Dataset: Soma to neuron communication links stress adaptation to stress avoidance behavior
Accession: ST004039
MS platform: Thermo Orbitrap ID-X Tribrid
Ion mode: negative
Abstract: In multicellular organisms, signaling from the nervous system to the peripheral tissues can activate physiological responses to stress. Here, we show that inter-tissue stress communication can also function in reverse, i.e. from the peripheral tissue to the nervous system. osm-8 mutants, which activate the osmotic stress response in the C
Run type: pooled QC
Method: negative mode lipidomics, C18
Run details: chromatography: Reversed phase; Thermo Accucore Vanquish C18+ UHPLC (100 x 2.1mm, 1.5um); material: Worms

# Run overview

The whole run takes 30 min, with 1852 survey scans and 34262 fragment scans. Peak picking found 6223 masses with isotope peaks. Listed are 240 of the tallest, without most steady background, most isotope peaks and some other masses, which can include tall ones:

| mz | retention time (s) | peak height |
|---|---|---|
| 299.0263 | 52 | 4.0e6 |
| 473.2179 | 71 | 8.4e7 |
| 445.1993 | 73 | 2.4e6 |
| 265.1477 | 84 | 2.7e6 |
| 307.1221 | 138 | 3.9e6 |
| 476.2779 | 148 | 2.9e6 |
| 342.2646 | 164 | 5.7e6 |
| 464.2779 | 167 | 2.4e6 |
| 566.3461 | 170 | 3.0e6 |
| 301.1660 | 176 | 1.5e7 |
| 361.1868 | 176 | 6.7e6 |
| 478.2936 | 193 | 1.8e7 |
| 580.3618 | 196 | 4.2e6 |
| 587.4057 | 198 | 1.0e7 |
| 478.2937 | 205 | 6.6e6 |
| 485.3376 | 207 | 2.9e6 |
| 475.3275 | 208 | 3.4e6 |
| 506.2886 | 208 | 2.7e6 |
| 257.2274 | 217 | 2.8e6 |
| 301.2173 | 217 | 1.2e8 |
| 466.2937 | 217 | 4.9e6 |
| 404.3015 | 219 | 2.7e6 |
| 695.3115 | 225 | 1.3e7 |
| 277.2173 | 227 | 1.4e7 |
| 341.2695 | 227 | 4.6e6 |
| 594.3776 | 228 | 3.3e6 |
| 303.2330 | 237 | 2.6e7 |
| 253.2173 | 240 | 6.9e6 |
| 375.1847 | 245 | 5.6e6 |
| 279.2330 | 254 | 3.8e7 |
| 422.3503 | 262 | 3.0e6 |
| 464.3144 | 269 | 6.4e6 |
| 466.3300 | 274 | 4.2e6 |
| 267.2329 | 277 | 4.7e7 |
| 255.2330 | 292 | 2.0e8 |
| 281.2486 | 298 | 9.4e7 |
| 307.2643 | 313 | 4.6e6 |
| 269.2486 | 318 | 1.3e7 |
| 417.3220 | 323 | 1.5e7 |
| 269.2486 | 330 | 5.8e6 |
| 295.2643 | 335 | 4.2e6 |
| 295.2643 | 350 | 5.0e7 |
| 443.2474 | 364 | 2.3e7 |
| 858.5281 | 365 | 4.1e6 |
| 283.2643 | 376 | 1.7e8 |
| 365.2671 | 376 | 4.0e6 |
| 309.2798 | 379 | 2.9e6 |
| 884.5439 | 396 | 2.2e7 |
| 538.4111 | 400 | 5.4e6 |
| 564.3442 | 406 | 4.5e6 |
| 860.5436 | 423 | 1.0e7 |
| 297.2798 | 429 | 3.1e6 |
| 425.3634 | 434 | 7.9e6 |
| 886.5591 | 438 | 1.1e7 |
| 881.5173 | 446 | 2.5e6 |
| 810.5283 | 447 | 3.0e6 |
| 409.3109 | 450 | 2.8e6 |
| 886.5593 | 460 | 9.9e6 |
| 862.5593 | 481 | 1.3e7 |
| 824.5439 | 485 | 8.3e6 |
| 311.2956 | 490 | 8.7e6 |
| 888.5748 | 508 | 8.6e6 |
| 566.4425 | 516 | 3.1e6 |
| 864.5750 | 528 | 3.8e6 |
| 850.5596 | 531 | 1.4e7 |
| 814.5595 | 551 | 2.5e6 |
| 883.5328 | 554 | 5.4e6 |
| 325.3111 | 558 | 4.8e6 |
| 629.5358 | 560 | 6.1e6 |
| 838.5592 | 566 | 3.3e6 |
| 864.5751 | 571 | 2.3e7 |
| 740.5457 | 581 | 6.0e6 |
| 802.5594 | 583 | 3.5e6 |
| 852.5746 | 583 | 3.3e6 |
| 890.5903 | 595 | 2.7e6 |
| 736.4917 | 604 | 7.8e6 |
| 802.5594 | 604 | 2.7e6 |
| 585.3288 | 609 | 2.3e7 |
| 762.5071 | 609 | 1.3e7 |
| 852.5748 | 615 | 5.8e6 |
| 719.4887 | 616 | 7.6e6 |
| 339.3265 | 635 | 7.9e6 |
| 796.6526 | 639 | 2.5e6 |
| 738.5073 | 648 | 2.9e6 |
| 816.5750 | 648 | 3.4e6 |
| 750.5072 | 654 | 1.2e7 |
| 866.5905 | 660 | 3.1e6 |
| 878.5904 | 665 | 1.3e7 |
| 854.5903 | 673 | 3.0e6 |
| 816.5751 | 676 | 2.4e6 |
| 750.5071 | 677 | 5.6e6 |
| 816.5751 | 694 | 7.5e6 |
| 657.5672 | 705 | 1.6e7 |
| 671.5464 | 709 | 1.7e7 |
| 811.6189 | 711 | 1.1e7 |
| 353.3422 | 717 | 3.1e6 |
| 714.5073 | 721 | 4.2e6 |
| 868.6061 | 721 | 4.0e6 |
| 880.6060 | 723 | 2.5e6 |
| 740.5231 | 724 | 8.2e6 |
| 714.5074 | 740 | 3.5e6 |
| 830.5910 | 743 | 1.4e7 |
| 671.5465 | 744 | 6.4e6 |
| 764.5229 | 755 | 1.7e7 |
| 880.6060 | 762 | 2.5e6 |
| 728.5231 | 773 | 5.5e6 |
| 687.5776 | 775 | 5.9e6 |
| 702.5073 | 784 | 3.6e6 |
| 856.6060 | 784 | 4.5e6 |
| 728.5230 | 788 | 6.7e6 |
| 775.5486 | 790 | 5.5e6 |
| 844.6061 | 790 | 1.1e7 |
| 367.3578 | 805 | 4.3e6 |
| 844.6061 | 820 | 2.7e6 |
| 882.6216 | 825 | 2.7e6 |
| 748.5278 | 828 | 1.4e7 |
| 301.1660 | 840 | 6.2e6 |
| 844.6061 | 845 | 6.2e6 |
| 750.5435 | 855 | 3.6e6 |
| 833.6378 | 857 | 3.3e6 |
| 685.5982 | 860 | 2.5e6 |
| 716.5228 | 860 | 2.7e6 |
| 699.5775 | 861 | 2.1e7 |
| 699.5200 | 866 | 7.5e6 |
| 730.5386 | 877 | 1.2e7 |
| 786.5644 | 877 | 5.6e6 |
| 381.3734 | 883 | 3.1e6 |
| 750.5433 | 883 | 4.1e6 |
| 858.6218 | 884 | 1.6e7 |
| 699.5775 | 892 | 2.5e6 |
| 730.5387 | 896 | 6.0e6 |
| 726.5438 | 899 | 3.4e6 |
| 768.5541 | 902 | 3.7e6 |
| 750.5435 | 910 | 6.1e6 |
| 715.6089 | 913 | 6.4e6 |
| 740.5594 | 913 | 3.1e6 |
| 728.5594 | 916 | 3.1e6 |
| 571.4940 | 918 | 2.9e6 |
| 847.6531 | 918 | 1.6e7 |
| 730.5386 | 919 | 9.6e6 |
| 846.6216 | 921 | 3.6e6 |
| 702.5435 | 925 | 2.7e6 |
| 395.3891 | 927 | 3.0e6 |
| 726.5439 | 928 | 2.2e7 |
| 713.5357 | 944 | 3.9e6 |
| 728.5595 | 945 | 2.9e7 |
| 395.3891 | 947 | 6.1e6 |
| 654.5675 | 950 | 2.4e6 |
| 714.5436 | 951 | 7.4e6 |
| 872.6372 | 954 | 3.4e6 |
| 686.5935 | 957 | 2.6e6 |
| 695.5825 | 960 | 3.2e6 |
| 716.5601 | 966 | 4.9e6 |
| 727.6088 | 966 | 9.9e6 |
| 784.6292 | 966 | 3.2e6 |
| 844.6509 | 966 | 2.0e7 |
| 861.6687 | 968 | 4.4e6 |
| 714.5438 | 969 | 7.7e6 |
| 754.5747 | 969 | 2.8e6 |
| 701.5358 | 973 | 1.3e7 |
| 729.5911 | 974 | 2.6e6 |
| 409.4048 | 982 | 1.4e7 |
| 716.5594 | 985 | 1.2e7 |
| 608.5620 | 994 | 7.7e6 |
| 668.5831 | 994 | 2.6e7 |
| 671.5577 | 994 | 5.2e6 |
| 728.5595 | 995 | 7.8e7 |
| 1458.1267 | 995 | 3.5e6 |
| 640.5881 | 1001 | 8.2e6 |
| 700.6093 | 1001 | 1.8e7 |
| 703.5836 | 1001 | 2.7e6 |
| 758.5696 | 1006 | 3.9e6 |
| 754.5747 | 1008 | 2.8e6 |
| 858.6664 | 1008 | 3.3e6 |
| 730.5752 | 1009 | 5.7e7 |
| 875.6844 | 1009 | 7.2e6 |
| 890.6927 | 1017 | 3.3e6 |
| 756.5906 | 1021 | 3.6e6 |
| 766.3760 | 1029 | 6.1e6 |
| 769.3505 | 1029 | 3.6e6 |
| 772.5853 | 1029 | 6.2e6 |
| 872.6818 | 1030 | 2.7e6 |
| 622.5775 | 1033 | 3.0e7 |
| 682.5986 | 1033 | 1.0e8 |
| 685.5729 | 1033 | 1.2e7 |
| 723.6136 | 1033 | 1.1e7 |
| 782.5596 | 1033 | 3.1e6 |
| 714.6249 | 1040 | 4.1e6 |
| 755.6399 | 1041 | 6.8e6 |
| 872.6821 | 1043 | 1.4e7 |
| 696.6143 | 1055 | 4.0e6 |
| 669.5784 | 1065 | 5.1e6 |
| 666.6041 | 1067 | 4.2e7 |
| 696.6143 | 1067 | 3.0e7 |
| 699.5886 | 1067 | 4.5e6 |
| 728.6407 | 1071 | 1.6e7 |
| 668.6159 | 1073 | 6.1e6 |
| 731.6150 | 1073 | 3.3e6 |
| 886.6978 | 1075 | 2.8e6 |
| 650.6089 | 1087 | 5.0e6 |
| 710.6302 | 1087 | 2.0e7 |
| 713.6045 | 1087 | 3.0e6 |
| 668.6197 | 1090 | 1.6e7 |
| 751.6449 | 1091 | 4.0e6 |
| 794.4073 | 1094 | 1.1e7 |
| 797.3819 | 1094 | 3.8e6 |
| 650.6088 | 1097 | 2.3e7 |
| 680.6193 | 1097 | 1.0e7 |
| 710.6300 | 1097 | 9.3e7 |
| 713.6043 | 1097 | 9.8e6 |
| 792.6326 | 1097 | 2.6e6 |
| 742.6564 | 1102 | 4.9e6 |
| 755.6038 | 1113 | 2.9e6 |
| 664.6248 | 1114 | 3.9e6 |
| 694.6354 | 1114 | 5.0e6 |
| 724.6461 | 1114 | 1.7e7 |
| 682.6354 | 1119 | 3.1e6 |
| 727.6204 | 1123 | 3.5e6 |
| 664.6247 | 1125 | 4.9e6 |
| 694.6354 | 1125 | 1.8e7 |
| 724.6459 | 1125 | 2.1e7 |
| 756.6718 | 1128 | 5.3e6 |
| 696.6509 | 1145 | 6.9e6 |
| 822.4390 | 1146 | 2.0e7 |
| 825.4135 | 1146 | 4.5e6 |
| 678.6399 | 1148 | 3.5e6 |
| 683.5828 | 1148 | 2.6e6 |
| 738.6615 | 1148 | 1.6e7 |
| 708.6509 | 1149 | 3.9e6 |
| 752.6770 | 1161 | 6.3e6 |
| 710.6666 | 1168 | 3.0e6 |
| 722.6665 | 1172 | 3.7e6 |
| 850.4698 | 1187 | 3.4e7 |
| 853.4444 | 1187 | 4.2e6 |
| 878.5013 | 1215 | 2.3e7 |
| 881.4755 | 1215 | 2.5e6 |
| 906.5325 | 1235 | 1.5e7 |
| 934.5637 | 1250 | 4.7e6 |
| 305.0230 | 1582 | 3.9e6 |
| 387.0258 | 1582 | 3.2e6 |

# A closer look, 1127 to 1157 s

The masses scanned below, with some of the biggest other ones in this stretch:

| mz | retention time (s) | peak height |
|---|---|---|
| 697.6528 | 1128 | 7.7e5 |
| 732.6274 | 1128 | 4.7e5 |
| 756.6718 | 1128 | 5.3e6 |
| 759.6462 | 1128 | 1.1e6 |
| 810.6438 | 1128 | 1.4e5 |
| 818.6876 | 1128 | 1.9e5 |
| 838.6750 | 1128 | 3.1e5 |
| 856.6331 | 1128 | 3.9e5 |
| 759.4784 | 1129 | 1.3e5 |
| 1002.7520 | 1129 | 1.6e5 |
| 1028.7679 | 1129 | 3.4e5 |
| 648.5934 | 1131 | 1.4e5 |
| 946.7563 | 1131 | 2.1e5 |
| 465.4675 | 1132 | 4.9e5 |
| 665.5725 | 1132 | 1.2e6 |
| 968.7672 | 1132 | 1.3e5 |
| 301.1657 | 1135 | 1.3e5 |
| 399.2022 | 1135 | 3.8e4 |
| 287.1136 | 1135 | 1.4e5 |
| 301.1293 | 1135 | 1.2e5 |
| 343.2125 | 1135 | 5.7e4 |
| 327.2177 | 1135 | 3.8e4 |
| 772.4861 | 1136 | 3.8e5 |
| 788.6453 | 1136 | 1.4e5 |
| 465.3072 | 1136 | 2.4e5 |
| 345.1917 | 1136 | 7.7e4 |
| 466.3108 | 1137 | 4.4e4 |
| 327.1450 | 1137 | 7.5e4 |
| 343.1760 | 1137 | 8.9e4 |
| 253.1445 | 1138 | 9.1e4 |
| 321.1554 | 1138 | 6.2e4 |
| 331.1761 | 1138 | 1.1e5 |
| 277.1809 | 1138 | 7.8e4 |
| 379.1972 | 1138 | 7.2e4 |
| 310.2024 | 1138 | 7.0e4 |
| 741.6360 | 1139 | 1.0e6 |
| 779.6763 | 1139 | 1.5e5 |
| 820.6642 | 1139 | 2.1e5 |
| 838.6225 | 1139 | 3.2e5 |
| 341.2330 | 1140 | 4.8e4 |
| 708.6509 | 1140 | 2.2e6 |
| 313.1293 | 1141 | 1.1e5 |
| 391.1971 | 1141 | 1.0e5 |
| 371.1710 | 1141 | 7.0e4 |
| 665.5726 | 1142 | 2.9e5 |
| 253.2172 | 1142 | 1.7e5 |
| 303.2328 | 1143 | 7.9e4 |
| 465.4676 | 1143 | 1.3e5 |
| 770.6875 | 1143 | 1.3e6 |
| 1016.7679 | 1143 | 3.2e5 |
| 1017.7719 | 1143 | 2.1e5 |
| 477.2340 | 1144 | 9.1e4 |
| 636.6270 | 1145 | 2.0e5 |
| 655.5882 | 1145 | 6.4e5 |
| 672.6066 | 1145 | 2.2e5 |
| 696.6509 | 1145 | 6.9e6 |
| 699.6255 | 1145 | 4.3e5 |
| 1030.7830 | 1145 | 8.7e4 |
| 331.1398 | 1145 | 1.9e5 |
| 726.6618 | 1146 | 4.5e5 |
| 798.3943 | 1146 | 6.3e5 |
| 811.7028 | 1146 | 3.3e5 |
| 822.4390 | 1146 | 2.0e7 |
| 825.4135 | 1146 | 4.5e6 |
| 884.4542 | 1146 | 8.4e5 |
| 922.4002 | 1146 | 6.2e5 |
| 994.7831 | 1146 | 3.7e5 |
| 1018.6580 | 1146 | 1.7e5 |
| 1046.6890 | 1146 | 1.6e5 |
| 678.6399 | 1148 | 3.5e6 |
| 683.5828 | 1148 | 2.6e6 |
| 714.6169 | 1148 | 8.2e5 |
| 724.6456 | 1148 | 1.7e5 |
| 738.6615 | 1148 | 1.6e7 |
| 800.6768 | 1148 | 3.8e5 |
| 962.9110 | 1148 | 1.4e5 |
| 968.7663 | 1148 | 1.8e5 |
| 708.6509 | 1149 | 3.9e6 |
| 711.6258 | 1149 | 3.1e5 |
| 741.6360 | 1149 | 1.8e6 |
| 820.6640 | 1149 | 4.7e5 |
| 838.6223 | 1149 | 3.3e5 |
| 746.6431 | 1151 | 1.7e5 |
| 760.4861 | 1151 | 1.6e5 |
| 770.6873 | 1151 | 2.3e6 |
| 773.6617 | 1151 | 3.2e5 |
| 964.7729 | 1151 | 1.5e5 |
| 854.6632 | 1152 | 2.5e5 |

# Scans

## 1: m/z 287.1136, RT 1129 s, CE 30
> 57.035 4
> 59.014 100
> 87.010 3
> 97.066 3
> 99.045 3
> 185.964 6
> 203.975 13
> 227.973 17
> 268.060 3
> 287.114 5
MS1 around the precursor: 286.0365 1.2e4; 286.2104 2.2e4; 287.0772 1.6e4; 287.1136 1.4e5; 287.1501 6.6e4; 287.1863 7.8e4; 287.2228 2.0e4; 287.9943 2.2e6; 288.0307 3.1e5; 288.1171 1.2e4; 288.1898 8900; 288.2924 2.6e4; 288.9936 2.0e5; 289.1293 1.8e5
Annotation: Best ion formula, uncertain: C13H19O7-. The spectrum may be mixed.
Annotated peaks:
- m/z 57.035 C3H5O-
- m/z 59.014 C2H3O2-
- m/z 287.114 precursor

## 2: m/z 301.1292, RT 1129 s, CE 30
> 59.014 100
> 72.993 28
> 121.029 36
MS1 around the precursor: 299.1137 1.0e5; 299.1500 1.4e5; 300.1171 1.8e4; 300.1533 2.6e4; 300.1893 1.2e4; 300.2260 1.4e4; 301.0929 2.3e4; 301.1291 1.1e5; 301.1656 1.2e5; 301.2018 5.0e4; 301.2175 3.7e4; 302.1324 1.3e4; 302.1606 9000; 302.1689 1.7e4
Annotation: The ion is C14H21O7-. This scan alone may not settle the call. The spectrum may be mixed.
Annotated peaks:
- m/z 59.014 C2H3O2-
- m/z 72.993 C2HO3-
- m/z 121.029 C7H5O2- (C7H16O5 lost)

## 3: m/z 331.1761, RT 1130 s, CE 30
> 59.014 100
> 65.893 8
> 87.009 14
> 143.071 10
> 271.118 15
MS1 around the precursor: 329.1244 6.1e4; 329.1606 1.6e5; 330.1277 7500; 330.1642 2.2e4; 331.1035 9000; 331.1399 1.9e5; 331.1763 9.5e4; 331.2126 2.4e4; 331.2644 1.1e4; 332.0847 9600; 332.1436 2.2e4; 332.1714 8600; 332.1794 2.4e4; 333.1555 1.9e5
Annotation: The ion is C16H27O7-. This scan alone may not settle the call. The spectrum may be mixed.
Annotated peaks:
- m/z 59.014 C2H3O2-
- m/z 87.009 C3H3O3-
- m/z 143.071 C7H11O3- (C9H16O4 lost)

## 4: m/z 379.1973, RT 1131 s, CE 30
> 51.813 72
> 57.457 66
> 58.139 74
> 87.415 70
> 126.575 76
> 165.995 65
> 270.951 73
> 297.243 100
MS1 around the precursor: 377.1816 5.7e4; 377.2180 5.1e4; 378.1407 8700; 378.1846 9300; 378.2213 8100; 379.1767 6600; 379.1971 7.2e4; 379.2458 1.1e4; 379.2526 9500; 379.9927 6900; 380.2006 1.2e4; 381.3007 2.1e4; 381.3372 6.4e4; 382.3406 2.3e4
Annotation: Best ion formula, uncertain: C17H31O9-. This scan alone may not settle the call. Some main peaks are unassigned, so the spectrum may be mixed.

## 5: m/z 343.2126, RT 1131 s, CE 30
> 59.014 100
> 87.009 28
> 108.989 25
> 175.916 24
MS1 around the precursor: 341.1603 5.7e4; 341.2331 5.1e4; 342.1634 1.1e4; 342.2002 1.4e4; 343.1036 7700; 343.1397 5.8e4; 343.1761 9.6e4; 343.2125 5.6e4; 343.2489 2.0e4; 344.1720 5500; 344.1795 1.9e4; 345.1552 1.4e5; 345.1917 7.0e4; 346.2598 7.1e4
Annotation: Best ion formula, uncertain: C18H31O6-. The spectrum may be mixed.
Annotated peaks:
- m/z 59.014 C2H3O2-
- m/z 87.009 C3H3O3-

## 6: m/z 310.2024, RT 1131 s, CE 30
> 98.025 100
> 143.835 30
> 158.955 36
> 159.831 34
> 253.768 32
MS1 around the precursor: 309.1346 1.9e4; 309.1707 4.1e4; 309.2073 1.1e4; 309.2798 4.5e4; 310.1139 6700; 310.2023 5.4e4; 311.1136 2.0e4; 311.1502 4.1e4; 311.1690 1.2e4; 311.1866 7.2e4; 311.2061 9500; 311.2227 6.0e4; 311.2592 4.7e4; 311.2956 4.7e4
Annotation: Best ion formula, uncertain: C17H28NO4-. This scan alone may not settle the call. Some main peaks are unassigned, so the spectrum may be mixed.

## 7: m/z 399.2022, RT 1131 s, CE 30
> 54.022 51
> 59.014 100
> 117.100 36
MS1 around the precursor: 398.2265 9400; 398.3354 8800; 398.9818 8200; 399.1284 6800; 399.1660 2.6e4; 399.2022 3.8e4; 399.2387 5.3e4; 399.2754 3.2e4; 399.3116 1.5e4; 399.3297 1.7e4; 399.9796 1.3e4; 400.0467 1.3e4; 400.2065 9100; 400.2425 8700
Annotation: Best ion formula, uncertain: C20H31O8-. The spectrum may be mixed.
Annotated peaks:
- m/z 59.014 C2H3O2-

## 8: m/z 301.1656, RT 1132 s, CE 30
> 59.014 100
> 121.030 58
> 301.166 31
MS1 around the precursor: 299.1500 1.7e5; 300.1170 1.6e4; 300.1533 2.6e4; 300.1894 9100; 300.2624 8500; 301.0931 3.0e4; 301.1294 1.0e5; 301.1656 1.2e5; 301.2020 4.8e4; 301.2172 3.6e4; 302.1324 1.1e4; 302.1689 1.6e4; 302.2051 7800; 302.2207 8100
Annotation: Best ion formula, uncertain: C15H25O6-. The spectrum may be mixed.
Annotated peaks:
- m/z 59.014 C2H3O2-
- m/z 121.030 C7H5O2-
- m/z 301.166 precursor

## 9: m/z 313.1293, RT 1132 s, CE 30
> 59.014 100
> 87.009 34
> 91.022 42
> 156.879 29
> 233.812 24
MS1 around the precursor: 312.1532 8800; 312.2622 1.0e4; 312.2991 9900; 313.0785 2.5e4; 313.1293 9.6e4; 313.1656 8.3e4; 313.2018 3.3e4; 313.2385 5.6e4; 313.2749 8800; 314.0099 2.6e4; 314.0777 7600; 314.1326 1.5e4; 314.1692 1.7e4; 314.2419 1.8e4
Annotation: Best ion formula, uncertain: C15H21O7-. The spectrum may be mixed.
Annotated peaks:
- m/z 59.014 C2H3O2-
- m/z 87.009 C3H3O3-

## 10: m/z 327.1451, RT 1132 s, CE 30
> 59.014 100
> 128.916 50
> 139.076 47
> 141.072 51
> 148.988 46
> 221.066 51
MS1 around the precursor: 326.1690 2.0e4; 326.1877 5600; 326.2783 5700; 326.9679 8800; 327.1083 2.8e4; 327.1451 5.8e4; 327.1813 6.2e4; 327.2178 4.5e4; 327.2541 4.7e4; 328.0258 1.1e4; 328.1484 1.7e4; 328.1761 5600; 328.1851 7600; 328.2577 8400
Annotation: Best ion formula, uncertain: C16H23O7-. This scan alone may not settle the call. The spectrum may be mixed.
Annotated peaks:
- m/z 59.014 C2H3O2-
- m/z 139.076 C8H11O2- (C8H12O5 lost)
- m/z 141.072 C11H9-
- m/z 221.066 C8H13O7- (C8H10 lost)

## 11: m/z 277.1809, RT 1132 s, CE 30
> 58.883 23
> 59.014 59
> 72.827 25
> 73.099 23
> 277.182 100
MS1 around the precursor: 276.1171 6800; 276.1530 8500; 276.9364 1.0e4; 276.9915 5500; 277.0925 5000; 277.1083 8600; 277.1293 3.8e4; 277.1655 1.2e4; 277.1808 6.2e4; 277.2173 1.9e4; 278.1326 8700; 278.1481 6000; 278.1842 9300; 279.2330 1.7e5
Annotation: The ion is C17H25O3-. This scan alone may not settle the call. The spectrum may be mixed.

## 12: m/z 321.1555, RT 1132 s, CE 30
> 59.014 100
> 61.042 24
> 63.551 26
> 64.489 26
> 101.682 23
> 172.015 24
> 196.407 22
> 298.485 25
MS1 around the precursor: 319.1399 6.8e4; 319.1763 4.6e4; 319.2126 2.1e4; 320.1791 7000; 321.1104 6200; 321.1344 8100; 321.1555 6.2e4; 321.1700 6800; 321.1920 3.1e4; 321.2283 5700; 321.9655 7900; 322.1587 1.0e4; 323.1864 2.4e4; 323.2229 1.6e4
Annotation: The ion is C14H25O8-. This scan alone may not settle the call. Some main peaks are unassigned, so the spectrum may be mixed.

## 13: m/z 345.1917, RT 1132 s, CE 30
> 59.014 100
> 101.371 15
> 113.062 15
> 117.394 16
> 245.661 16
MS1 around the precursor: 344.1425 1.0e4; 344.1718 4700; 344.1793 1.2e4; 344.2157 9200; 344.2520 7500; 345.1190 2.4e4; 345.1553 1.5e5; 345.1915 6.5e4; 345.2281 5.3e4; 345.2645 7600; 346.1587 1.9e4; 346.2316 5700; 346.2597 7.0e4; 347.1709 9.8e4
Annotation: The ion is C17H29O7-. The spectrum may be mixed.
Annotated peaks:
- m/z 59.014 C2H3O2-

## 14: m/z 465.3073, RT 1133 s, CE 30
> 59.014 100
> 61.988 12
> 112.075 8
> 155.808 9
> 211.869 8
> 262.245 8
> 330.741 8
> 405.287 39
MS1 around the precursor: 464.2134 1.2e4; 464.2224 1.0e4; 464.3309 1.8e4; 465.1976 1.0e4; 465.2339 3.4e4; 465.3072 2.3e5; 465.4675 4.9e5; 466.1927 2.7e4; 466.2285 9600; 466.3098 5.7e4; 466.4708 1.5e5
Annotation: Precursor loses C2H4O2 to 405.287. Candidate ion formulas, none certain: C24H41N4O5- 0.16. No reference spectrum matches. The spectrum may be mixed.

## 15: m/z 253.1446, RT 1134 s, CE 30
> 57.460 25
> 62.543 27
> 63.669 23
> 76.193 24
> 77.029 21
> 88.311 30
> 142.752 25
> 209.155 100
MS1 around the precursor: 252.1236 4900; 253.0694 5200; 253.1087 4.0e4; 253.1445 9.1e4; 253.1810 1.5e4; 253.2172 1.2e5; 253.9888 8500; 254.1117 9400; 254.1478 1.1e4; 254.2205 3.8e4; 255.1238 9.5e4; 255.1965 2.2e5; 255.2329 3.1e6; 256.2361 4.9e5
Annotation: The ion is C14H21O4-. This scan alone may not settle the call. The spectrum may be mixed.

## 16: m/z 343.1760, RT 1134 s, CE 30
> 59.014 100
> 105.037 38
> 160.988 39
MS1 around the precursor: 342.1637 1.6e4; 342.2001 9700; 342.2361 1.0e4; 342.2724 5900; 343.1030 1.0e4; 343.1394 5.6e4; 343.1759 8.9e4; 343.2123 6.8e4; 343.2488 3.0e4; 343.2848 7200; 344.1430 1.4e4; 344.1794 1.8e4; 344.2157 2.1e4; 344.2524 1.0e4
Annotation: Best ion formula, uncertain: C17H27O7-. The spectrum may be mixed.
Annotated peaks:
- m/z 59.014 C2H3O2-

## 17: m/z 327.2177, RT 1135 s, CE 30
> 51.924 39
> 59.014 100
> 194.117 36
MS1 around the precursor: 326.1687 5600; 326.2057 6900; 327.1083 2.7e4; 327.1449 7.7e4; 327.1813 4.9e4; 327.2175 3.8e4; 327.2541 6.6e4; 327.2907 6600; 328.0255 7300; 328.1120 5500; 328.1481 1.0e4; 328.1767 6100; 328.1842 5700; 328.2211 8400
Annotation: Best ion formula, uncertain: C18H31O5-. This ion alone may not settle the call. The spectrum may be mixed.
Annotated peaks:
- m/z 59.014 C2H3O2-

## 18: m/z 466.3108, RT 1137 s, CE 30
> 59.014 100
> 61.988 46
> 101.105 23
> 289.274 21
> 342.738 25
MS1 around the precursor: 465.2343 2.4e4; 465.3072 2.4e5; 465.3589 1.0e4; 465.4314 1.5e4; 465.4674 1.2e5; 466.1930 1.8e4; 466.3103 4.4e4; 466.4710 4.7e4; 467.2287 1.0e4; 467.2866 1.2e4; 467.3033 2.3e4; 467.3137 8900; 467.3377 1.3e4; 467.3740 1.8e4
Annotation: Candidate ion formulas, none certain: C25H44N3O3S- 0.11. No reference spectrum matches. The spectrum may be mixed.

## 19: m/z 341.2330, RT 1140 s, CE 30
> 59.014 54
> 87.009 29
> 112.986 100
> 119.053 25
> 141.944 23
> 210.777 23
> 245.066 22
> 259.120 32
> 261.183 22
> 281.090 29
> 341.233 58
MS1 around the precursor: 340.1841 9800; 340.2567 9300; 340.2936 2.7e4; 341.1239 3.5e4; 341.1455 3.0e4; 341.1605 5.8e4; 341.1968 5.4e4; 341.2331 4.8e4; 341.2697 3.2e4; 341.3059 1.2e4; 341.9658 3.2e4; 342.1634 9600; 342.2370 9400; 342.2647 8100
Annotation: Formula: undetermined. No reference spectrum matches. The spectrum may be mixed.

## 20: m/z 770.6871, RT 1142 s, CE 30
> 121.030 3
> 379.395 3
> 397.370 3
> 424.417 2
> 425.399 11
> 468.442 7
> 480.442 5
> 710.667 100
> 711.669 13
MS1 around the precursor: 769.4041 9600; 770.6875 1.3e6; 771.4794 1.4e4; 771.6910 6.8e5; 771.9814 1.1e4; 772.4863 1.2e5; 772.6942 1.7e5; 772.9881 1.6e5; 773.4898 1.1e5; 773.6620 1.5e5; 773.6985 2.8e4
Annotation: Ion C46H92NO7-, likely [M+CH3COO]- of C44H89NO5; structure open.
Annotated peaks:
- m/z 425.399 C27H53O3-
- m/z 468.442 C29H58NO3-
- m/z 480.442 C30H58NO3-
- m/z 710.667 C44H88NO5- (C2H4O2 lost)

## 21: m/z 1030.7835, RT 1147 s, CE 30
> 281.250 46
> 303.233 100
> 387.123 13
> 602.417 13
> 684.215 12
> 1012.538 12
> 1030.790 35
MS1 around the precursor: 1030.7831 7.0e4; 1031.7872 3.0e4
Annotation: Best ion formula, uncertain: C61H109NO9P-.
Structure candidates for C61H110NO9P [M-H]-, most likely first:
- CCC=CCC=CCC=CCC=CCCCCCCC(=O)OC(COC(=O)CCCCCCCCCC=CCCCCCC)COP(=O)(O)OCCNC(=O)CCCCCCCCCCCCCCCCC, p=8%
- CCC=CCC=CCC=CCC=CCCCCCCC(=O)OC(COC(=O)CCCCC=CCCCCCCCCCCC)COP(=O)(O)OCCNC(=O)CCCCCCCCCCCCCCCCC, p=3%
- other, p=89%
Annotated peaks:
- m/z 303.233 C20H31O2-
- m/z 387.123 C24H19O5-
- m/z 602.417 C32H61NO7P-
- m/z 1030.790 precursor

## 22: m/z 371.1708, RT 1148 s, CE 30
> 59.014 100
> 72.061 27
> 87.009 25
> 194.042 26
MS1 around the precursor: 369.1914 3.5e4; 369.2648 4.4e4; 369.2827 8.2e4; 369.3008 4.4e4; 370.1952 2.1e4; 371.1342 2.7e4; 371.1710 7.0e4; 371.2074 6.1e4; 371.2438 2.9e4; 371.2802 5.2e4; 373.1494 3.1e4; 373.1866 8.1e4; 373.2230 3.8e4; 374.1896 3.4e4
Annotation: The ion is C18H27O8-.
Annotated peaks:
- m/z 59.014 C2H3O2-
- m/z 87.009 C3H3O3-

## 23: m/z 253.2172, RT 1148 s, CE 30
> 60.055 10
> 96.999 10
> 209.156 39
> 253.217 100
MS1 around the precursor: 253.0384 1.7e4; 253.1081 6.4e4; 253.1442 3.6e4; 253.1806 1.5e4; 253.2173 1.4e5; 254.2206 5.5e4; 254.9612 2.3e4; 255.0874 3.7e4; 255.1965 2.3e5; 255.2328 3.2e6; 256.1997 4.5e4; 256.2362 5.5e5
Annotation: Best ion formula, uncertain: C16H29O2-. Possibly formed in the source.
Annotated peaks:
- m/z 209.156 C13H21O2- (C3H8 lost)
- m/z 253.217 precursor

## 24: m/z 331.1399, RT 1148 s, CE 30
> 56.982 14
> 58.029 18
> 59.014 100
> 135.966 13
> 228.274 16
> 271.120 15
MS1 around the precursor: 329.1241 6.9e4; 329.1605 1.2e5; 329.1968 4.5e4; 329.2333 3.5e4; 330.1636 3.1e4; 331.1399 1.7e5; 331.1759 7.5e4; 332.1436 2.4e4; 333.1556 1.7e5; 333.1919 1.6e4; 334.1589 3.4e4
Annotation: The ion is C15H23O8-. This scan alone may not settle the call.
Annotated peaks:
- m/z 59.014 C2H3O2-

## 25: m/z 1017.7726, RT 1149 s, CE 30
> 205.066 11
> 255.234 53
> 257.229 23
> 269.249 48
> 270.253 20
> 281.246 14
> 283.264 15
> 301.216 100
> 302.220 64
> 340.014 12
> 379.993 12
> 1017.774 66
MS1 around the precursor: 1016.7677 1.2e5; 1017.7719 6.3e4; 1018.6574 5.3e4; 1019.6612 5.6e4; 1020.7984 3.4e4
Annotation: Tentatively CCC=CCC=CCC=CCC=CCC=CCCCC(=O)OC(COC(=O)CCCCCCCCCCCCCCCC)COP(=O)(O)OCCNC(=O)CCCCCCCCCCCCCCCCC or a related isomer (C60H108NO9P, [M-H]-). The selected precursor is its M+1 isotope peak.

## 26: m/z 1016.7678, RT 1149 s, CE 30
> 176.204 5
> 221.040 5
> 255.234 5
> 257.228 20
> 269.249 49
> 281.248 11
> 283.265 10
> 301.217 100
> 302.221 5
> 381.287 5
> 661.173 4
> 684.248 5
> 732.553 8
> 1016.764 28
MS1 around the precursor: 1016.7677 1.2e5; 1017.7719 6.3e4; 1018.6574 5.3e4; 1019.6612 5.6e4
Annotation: The ion is C60H107NO9P-.
Annotated peaks:
- m/z 255.234 C16H31O2-
- m/z 257.228 C19H29-
- m/z 269.249 C17H33O2-
- m/z 281.248 C18H33O2-
- m/z 283.265 C18H35O2-
- m/z 301.217 C20H29O2-
- m/z 732.553 C40H79NO8P-
- m/z 1016.764 precursor

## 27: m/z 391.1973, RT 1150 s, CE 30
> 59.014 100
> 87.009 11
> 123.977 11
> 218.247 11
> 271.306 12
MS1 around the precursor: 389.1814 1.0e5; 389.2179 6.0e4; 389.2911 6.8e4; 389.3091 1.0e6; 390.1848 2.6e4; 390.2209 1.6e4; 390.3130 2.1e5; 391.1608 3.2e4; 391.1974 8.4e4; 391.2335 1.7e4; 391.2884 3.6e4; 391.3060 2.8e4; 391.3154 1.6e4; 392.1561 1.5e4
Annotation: Best ion formula, uncertain: C18H31O9-. This scan alone may not settle the call. The spectrum may be mixed.
Annotated peaks:
- m/z 59.014 C2H3O2-
- m/z 87.009 C3H3O3-

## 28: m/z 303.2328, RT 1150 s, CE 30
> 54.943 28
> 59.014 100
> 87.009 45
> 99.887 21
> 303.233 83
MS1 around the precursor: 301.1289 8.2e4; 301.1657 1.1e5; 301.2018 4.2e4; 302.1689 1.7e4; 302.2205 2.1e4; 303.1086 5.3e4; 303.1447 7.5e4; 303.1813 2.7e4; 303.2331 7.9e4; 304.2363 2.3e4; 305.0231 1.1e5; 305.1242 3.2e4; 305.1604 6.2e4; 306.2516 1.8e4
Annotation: The ion is C20H31O2-. This scan alone may not settle the call. The spectrum may be mixed.
Annotated peaks:
- m/z 59.014 C2H3O2-
- m/z 303.233 precursor

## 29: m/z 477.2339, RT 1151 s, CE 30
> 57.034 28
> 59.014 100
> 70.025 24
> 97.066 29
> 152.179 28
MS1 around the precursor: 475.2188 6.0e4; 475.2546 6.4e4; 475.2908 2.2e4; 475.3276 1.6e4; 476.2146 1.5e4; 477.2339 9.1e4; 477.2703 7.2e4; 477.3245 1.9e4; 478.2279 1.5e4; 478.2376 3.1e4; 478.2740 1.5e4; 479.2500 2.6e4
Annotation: Best ion formula, uncertain: C22H37O11-. The spectrum may be mixed.
Annotated peaks:
- m/z 57.034 C3H5O-
- m/z 59.014 C2H3O2-
- m/z 97.066 C6H9O-

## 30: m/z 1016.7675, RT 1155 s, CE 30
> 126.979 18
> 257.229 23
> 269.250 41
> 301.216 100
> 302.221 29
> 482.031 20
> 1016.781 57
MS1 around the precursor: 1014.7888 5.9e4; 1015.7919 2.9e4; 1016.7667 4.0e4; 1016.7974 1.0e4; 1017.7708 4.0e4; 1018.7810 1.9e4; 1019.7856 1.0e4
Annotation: Ion C60H107NO9P-, likely [M-H]- of C60H108NO9P; structure open.

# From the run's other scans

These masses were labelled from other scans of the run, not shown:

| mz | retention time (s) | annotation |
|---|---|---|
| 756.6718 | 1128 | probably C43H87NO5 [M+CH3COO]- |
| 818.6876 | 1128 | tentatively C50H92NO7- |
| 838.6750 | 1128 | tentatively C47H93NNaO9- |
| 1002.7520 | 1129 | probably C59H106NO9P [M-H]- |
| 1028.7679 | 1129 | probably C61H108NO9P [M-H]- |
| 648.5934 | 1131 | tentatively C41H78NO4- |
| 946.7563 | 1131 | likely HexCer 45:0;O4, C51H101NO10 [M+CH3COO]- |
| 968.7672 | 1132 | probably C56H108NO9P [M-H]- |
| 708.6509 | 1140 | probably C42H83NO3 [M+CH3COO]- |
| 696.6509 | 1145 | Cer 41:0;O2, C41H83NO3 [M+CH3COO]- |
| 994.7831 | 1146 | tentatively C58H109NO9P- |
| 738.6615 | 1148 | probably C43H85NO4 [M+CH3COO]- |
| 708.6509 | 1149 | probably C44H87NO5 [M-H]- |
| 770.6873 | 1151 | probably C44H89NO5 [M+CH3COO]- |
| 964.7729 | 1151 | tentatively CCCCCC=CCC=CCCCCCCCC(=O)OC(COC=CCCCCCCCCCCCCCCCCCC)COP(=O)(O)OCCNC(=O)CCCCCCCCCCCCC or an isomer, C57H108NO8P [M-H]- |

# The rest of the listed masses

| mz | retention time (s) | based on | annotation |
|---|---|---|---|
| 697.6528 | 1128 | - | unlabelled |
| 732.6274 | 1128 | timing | probably [M+Cl]- of the molecule that gives 756.6718 (C43H87NO5) |
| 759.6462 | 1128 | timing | probably [M+NO3]- of the molecule that gives 756.6718 (C43H87NO5) |
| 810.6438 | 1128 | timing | probably [M+CF3COO]- of the molecule that gives 756.6718 (C43H87NO5) |
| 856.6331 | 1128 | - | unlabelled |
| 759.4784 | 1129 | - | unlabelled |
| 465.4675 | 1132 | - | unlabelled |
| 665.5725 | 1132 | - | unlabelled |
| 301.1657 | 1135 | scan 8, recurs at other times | tentatively C15H25O6- (the spectrum may be mixed) (perhaps background, or a peak's tail) |
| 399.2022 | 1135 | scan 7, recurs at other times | tentatively C20H31O8- (the spectrum may be mixed) (perhaps background, or a peak's tail) |
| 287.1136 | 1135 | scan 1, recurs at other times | tentatively C13H19O7- (the spectrum may be mixed) (perhaps background, or a peak's tail) |
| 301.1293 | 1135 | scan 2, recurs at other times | probably C14H21O7- (the spectrum may be mixed) (perhaps background, or a peak's tail) |
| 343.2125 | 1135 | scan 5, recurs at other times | tentatively C18H31O6- (the spectrum may be mixed) (perhaps background, or a peak's tail) |
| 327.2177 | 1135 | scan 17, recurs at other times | tentatively C18H31O5- (the spectrum may be mixed) (perhaps background, or a peak's tail) |
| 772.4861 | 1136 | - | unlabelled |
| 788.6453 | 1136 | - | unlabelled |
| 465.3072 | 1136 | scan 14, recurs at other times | unlabelled (perhaps background, or a peak's tail) |
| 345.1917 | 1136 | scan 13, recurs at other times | C17H29O7- (the spectrum may be mixed) (perhaps background, or a peak's tail) |
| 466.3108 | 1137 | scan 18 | unlabelled |
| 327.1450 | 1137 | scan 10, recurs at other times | tentatively C16H23O7- (the spectrum may be mixed) (perhaps background, or a peak's tail) |
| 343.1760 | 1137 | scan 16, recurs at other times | tentatively C17H27O7- (the spectrum may be mixed) (perhaps background, or a peak's tail) |
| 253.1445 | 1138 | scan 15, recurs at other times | probably C14H21O4- (the spectrum may be mixed) (perhaps background, or a peak's tail) |
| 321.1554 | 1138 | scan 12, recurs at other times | probably C14H25O8- (the spectrum may be mixed) (perhaps background, or a peak's tail) |
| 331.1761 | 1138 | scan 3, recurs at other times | probably C16H27O7- (the spectrum may be mixed) (perhaps background, or a peak's tail) |
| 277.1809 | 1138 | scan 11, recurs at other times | probably C17H25O3- (the spectrum may be mixed) (perhaps background, or a peak's tail) |
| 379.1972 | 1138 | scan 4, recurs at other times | tentatively C17H31O9- (the spectrum may be mixed) (perhaps background, or a peak's tail) |
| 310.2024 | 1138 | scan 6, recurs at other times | tentatively C17H28NO4- (the spectrum may be mixed) (perhaps background, or a peak's tail) |
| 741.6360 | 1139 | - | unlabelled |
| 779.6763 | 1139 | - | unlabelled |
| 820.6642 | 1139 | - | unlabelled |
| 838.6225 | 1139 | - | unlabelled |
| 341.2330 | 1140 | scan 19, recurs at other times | unlabelled (perhaps background, or a peak's tail) |
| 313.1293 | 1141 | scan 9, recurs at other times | tentatively C15H21O7- (the spectrum may be mixed) (perhaps background, or a peak's tail) |
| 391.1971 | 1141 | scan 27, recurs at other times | tentatively C18H31O9- (the spectrum may be mixed) (perhaps background, or a peak's tail) |
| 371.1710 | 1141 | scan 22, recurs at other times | C18H27O8- (perhaps background, or a peak's tail) |
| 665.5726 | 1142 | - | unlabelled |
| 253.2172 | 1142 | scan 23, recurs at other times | tentatively C16H29O2- (perhaps background, or a peak's tail) |
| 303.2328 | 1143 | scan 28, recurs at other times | probably C20H31O2- (the spectrum may be mixed) (perhaps background, or a peak's tail) |
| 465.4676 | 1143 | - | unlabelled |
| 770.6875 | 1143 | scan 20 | probably C44H89NO5 [M+CH3COO]- |
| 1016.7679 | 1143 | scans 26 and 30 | probably C60H108NO9P [M-H]- |
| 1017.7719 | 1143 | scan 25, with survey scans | probably an isotope peak of 1016.7679 |
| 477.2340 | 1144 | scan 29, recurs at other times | tentatively C22H37O11- (the spectrum may be mixed) (perhaps background, or a peak's tail) |
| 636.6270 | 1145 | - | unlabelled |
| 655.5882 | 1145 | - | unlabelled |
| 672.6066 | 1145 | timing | probably [M+Cl]- of the molecule that gives 696.6509 (Cer 41:0;O2) |
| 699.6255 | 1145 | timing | probably [M+NO3]- of the molecule that gives 696.6509 (Cer 41:0;O2) |
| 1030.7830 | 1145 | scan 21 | tentatively C61H109NO9P- |
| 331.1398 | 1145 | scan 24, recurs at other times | probably C15H23O8- (perhaps background, or a peak's tail) |
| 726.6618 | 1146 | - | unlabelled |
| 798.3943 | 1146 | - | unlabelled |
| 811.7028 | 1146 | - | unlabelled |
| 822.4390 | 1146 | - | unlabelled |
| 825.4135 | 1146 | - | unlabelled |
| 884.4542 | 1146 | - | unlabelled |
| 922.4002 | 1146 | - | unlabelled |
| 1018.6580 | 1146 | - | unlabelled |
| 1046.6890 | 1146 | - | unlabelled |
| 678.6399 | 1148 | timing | probably [M-H]- of the molecule that gives 738.6615 (C43H85NO4) |
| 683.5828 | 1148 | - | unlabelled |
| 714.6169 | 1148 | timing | probably [M+Cl]- of the molecule that gives 738.6615 (C43H85NO4) |
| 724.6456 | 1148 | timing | probably [M+HCOO]- of the molecule that gives 738.6615 (C43H85NO4) |
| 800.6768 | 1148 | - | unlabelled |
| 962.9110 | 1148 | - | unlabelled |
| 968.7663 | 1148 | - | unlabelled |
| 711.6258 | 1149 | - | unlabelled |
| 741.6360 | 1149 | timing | probably [M+NO3]- of the molecule that gives 738.6615 (C43H85NO4) |
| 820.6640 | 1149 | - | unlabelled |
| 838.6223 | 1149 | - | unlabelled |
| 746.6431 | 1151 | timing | probably [M+Cl]- of the molecule that gives 770.6873 (C44H89NO5) |
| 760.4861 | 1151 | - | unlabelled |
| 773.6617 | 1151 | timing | probably [M+NO3]- of the molecule that gives 770.6873 (C44H89NO5) |
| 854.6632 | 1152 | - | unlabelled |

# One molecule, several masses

- At 1128 s, 4 masses probably come from one molecule, C43H87NO5: 756.6718 [M+CH3COO]-, 732.6274 [M+Cl]-, 759.6462 [M+NO3]- and 810.6438 [M+CF3COO]-.
- At 1145 s, 3 masses probably come from one molecule, Cer 41:0;O2 (C41H83NO3): 696.6509 [M+CH3COO]-, 672.6066 [M+Cl]- and 699.6255 [M+NO3]-.
- At 1148 s, 5 masses probably come from one molecule, C43H85NO4: 738.6615 [M+CH3COO]-, 678.6399 [M-H]-, 724.6456 [M+HCOO]-, 714.6169 [M+Cl]- and 741.6360 [M+NO3]-.
- At 1151 s, 3 masses probably come from one molecule, C44H89NO5: 770.6873 [M+CH3COO]-, 746.6431 [M+Cl]- and 773.6617 [M+NO3]-.